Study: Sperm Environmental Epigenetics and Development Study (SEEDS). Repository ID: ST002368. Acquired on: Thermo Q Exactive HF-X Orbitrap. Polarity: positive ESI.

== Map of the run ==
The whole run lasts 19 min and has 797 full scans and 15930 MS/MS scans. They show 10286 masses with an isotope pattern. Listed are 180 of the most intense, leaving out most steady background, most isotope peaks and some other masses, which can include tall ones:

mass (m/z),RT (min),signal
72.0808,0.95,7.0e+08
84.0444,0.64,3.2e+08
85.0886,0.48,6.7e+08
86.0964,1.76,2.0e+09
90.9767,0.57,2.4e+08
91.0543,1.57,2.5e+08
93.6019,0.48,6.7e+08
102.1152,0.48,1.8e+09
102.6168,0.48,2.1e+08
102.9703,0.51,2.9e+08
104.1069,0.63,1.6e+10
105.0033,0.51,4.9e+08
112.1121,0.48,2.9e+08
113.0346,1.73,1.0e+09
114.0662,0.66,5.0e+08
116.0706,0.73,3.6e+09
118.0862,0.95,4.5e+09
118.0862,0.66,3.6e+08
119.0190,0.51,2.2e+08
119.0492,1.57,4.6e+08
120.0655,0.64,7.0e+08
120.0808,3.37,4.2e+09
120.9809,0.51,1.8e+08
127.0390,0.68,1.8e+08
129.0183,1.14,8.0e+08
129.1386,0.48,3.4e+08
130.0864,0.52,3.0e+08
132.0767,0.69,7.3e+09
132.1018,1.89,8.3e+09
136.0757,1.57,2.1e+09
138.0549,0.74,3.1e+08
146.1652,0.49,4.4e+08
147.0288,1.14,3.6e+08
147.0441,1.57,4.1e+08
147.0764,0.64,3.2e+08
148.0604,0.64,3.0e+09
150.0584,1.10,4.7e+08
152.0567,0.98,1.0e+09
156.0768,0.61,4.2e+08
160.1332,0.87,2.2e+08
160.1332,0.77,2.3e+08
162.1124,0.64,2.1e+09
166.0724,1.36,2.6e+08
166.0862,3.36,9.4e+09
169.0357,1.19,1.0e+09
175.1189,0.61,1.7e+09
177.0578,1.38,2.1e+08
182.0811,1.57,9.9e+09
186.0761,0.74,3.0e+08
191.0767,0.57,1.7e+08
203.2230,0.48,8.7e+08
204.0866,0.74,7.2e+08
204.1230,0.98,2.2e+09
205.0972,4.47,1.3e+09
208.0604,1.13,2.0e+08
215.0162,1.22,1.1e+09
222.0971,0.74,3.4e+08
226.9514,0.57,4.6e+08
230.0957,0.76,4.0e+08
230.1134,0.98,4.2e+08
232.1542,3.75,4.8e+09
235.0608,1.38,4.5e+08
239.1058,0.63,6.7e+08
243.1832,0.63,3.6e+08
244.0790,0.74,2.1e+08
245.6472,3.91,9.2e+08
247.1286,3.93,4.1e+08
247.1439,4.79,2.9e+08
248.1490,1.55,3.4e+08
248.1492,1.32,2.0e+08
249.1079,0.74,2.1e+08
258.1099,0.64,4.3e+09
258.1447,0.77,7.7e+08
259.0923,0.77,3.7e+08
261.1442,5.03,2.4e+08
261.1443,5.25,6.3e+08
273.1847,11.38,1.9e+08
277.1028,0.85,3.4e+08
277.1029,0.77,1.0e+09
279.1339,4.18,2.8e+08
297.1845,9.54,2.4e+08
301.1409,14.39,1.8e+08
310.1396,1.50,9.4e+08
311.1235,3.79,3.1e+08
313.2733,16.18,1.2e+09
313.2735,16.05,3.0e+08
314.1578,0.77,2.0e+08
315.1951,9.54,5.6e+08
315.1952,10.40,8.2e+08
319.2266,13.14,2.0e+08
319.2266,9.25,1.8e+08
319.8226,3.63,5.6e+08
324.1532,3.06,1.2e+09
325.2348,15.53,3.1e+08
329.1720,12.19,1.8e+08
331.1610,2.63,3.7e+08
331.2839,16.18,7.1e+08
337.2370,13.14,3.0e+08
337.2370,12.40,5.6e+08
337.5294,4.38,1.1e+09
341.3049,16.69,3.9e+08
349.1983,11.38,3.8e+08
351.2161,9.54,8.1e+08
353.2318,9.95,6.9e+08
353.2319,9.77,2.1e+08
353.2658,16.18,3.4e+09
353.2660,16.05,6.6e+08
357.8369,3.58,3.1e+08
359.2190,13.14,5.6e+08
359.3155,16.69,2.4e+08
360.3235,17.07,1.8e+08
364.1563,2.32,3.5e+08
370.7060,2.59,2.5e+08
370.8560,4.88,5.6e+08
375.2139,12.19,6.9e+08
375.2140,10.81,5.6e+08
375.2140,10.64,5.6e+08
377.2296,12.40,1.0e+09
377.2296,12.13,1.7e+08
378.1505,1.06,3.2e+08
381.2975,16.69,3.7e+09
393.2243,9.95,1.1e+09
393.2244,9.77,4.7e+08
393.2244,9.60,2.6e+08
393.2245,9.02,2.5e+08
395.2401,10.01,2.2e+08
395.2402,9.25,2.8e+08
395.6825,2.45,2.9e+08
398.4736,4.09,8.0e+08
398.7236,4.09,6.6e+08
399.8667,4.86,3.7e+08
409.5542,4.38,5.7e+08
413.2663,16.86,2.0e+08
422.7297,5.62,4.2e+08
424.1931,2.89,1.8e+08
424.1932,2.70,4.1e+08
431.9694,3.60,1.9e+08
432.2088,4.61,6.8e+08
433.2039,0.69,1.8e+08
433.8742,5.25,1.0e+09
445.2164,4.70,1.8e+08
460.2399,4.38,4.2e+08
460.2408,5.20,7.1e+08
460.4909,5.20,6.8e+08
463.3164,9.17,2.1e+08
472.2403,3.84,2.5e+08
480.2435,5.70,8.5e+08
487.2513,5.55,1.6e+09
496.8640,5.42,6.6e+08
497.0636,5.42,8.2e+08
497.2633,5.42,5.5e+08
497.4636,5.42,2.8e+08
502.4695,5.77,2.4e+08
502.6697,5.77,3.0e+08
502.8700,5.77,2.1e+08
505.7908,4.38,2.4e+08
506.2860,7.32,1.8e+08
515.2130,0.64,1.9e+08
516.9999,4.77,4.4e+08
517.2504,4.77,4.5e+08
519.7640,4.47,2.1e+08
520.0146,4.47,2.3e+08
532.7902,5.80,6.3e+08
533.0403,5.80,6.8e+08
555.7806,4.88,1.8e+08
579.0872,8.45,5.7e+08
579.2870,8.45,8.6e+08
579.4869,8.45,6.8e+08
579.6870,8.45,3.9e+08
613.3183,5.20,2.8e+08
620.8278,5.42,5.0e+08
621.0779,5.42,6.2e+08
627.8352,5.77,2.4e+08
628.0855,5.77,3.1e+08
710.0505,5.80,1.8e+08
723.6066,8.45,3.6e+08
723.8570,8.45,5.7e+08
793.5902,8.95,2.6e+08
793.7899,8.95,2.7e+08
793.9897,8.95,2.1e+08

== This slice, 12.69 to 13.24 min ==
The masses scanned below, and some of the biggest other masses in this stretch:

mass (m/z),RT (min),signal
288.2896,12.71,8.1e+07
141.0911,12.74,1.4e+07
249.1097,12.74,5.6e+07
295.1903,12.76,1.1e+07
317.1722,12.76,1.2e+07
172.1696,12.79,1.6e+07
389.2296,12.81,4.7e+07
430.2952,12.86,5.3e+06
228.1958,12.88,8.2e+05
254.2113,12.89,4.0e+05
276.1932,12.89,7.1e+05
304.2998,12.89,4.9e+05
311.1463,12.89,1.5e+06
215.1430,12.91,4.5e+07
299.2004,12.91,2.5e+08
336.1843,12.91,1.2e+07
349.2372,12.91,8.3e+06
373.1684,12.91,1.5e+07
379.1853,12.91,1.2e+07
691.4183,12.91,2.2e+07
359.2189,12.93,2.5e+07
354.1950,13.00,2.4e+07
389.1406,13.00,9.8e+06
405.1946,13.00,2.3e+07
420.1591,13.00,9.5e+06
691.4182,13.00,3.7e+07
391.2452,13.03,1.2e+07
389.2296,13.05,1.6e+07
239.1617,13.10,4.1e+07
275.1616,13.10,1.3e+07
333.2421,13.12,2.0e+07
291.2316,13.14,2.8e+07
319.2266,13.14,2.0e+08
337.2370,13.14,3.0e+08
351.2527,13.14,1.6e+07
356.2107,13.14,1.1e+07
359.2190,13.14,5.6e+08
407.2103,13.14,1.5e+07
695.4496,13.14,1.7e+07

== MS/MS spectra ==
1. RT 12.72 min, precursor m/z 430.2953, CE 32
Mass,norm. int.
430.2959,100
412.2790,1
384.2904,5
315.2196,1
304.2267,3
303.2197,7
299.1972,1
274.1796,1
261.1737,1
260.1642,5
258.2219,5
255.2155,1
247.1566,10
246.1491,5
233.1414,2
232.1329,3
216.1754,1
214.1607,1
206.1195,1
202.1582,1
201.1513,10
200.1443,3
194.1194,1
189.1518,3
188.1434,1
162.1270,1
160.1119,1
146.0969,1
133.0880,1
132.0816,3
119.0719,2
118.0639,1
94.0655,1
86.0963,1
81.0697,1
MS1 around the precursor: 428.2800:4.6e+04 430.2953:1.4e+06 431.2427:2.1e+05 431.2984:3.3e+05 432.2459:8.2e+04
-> Fragment formulas: 260.1642 C16H22NO2+, 258.2219 C18H28N+. The ion is C26H40NO4+.

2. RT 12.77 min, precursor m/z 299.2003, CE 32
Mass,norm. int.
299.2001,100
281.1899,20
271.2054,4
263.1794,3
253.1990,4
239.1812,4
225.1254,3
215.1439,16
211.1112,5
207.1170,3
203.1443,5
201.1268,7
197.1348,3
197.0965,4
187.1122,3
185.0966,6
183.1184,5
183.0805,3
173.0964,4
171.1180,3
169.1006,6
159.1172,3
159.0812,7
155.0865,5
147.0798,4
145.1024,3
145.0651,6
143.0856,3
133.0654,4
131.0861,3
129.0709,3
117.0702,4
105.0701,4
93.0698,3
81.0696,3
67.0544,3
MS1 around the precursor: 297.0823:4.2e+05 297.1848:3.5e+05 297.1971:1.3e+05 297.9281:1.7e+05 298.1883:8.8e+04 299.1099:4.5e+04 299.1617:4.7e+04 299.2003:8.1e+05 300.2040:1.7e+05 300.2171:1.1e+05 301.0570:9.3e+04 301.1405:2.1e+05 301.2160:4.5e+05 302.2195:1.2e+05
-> Assigned product ions: 281.1899 C20H25O+, 215.1439 C15H19O+. The ion is C20H27O2+. May be an in-source fragment.

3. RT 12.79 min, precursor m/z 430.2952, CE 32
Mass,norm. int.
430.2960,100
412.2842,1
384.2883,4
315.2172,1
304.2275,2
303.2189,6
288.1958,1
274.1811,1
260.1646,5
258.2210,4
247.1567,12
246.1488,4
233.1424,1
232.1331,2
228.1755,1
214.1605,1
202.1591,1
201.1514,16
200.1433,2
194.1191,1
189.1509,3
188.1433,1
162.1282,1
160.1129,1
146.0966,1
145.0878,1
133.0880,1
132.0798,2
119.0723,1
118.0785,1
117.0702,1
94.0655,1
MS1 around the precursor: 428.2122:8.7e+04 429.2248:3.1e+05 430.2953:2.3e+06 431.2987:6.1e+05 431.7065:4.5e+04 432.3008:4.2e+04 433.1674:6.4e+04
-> Fragments: 304.2275 C19H30NO2+, 260.1646 C16H22NO2+, 258.2210 C18H28N+, 246.1488 C15H20NO2+, 232.1331 C14H18NO2+, 200.1433 C14H18N+. The ion is C26H40NO4+.

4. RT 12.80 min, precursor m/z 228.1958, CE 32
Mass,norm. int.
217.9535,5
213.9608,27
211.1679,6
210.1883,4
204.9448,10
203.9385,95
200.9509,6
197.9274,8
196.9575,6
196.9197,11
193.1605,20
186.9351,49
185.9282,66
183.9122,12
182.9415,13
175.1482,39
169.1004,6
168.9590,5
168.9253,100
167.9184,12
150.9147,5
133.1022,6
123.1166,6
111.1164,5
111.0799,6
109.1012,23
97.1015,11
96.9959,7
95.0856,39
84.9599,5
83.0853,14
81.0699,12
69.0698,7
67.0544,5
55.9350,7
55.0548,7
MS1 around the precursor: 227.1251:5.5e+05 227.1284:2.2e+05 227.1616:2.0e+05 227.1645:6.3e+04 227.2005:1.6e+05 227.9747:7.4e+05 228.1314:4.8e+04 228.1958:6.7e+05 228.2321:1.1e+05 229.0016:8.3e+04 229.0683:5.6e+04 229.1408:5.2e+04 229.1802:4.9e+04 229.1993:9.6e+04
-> Ion formula probably C13H26NO2+. This spectrum alone may not be enough to confirm it. Much of the strong signal is not assigned to this ion. The spectrum may be mixed.

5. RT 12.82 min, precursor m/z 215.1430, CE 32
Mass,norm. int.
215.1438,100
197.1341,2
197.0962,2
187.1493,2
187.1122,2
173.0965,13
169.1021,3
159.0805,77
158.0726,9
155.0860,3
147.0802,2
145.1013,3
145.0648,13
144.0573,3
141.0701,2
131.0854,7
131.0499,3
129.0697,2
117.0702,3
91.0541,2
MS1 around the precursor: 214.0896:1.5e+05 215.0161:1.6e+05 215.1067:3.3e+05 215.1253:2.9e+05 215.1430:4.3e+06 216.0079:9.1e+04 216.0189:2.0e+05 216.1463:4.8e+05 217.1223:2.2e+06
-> Assigned product ions: 173.0965 C12H13O+, 159.0805 C11H11O+. The ion is C15H19O+. May be an in-source fragment.

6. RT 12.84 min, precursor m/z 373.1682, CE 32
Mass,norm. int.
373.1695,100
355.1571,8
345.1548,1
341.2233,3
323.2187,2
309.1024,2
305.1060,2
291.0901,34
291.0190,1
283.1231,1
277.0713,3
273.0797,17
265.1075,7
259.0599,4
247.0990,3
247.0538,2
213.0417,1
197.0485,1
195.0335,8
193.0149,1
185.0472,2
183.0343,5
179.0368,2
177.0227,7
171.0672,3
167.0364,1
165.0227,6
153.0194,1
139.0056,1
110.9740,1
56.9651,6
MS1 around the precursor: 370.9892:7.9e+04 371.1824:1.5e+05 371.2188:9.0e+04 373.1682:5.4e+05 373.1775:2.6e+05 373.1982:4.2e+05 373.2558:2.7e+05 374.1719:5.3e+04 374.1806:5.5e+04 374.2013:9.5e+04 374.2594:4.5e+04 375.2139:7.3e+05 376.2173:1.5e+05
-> Likely calcium adduct ion: CaC17H32NO3Cl+. The spectrum may be mixed.

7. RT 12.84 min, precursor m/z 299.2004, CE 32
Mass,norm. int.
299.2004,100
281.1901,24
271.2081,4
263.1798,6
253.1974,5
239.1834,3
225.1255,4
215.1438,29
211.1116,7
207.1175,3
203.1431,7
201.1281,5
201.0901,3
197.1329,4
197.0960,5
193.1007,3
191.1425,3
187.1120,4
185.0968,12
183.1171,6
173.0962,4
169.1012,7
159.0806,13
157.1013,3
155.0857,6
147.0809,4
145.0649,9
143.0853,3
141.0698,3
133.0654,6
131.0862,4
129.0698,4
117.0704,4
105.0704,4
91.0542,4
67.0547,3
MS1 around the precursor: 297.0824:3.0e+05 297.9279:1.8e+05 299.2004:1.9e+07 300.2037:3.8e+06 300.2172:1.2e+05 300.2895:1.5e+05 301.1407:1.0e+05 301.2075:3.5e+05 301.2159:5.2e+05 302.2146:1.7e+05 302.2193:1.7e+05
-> Assigned ions: 281.1901 C20H25O+, 215.1438 C15H19O+, 159.0806 C11H11O+. The ion is C20H27O2+. May be an in-source fragment.

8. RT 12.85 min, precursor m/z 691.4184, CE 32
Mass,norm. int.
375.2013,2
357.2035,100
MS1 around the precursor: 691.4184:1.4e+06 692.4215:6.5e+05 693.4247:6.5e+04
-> Ion formula probably C40H60NaO8+. This scan alone may not settle the call.

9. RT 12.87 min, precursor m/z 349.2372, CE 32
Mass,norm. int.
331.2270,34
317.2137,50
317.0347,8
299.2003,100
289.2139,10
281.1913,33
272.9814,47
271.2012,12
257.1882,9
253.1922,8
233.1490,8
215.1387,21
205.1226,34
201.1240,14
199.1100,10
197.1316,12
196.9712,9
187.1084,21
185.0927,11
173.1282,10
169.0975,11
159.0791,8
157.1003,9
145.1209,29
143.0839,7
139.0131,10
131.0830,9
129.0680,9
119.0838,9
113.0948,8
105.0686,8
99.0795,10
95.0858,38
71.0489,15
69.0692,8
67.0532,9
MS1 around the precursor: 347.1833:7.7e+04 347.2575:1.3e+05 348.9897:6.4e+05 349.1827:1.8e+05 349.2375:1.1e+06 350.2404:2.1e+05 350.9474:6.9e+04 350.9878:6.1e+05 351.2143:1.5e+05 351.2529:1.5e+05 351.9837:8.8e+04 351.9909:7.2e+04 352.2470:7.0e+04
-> The ion is C21H33O4+. This scan alone may not settle the call.

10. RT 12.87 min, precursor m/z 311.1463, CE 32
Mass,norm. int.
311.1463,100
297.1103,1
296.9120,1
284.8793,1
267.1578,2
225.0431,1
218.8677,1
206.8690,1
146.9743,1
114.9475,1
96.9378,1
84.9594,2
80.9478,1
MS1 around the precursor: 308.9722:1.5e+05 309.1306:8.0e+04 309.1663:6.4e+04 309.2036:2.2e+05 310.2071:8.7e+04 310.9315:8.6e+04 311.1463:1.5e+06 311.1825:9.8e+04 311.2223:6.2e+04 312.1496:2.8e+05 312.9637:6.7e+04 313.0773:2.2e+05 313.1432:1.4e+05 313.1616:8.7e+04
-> Ion formula probably C14H24NaO6+. This scan alone may not settle the call.

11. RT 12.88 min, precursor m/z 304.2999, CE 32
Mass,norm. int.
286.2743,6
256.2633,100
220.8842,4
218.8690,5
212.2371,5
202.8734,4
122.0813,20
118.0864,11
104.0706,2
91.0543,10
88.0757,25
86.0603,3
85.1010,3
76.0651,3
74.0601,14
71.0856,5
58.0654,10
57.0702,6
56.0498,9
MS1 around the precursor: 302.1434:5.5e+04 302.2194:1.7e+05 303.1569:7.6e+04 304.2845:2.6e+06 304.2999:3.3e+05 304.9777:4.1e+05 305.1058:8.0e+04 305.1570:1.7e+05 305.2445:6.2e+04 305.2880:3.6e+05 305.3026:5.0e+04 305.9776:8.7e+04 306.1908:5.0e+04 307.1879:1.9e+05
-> Fragments: 212.2371 C14H30N+, 91.0543 C7H7+, 71.0856 C5H11+, 58.0654 C3H8N+, 57.0702 C4H9+, 56.0498 C3H6N+. Ion formula probably C21H38N+. The spectrum may be mixed.

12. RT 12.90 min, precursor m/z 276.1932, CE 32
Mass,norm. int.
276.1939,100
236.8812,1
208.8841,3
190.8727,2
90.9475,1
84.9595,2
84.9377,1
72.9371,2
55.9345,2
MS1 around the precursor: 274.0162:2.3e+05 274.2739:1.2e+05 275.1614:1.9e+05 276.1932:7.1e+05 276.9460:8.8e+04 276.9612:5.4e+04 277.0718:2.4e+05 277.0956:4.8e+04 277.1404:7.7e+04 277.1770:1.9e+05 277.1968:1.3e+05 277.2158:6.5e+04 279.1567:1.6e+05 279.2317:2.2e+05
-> Reads as inorganic or metal-containing ion.

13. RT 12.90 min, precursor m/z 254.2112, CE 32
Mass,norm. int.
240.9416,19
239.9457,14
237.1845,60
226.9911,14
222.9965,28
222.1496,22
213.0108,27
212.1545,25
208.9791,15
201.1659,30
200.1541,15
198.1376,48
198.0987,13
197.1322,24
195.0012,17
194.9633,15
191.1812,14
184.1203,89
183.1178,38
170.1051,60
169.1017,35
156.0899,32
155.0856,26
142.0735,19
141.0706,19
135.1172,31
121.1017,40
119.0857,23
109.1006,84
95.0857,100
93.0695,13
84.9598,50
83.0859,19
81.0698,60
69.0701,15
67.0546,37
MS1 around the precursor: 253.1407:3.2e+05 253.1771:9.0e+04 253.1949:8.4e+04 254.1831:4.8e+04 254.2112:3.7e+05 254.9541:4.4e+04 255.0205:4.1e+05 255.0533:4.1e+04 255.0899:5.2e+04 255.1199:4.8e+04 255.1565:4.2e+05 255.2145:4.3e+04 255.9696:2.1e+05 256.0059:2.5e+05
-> Assigned ions: 109.1006 C8H13+, 95.0857 C7H11+. Ion formula probably C15H28NO2+.

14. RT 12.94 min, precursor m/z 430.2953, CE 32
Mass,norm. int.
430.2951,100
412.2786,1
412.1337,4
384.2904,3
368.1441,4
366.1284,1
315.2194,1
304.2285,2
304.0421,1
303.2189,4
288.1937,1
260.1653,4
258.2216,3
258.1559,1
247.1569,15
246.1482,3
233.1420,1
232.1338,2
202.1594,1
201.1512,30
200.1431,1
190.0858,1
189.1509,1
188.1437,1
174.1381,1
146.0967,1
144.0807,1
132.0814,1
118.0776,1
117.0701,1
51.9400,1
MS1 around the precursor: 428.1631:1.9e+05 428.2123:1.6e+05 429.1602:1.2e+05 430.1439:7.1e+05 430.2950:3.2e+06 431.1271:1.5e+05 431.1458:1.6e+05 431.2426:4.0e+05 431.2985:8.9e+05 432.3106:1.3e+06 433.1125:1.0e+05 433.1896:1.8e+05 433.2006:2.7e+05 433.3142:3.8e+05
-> Fragments: 384.2904 C25H38NO2+, 304.2285 C19H30NO2+, 260.1653 C16H22NO2+, 258.2216 C18H28N+, 246.1482 C15H20NO2+, 232.1338 C14H18NO2+. The ion is C26H40NO4+.

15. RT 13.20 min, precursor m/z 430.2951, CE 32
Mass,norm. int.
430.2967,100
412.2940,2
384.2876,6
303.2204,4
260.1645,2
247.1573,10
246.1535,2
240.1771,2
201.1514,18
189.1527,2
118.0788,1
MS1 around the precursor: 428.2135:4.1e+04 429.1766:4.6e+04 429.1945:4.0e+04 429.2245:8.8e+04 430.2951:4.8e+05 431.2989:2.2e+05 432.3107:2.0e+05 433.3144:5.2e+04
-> The ion is C26H40NO4+. This scan alone may not settle the call.

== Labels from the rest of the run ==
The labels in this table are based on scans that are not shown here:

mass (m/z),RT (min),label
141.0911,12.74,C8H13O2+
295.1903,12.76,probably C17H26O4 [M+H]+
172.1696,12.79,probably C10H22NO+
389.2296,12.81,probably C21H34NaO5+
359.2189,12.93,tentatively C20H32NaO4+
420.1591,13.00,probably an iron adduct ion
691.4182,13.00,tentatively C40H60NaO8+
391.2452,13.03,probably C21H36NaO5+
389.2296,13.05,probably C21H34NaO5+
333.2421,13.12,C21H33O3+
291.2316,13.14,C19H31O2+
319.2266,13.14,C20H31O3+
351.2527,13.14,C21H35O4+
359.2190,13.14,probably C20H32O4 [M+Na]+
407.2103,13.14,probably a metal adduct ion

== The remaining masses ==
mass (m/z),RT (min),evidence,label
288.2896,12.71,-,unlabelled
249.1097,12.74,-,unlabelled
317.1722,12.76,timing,probably [M+Na]+ of the molecule that gives 295.1903 (C17H26O4)
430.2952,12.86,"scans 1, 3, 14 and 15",C26H40NO4+
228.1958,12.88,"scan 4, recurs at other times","tentatively C13H26NO2+ (the spectrum may be mixed) (perhaps background, or a peak's tail)"
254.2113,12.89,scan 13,tentatively C15H28NO2+
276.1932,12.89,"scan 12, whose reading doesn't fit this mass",unlabelled
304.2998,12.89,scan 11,tentatively C21H38N+ (the spectrum may be mixed)
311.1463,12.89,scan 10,tentatively C14H24NaO6+
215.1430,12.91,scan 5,C15H19O+
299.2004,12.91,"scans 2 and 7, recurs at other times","C20H27O2+ (perhaps background, or a peak's tail)"
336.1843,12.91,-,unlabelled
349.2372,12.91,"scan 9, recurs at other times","probably C21H33O4+ (perhaps background, or a peak's tail)"
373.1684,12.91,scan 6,probably a calcium adduct ion
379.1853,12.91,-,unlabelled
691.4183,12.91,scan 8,tentatively C40H60NaO8+
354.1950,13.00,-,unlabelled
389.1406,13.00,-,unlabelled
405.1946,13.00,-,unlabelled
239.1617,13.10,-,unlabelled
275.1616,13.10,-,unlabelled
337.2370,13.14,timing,probably [M+H]+ of the molecule that gives 359.2190 (C20H32O4)
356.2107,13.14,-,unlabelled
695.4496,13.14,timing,probably [2M+Na]+ of the molecule that gives 359.2190 (C20H32O4)

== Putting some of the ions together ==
- At 12.76 min, 2 masses probably come from one molecule, C17H26O4: 295.1903 [M+H]+ and 317.1722 [M+Na]+.
- At 13.14 min, 3 masses probably come from one molecule, C20H32O4: 359.2190 [M+Na]+, 337.2370 [M+H]+ and 695.4496 [2M+Na]+.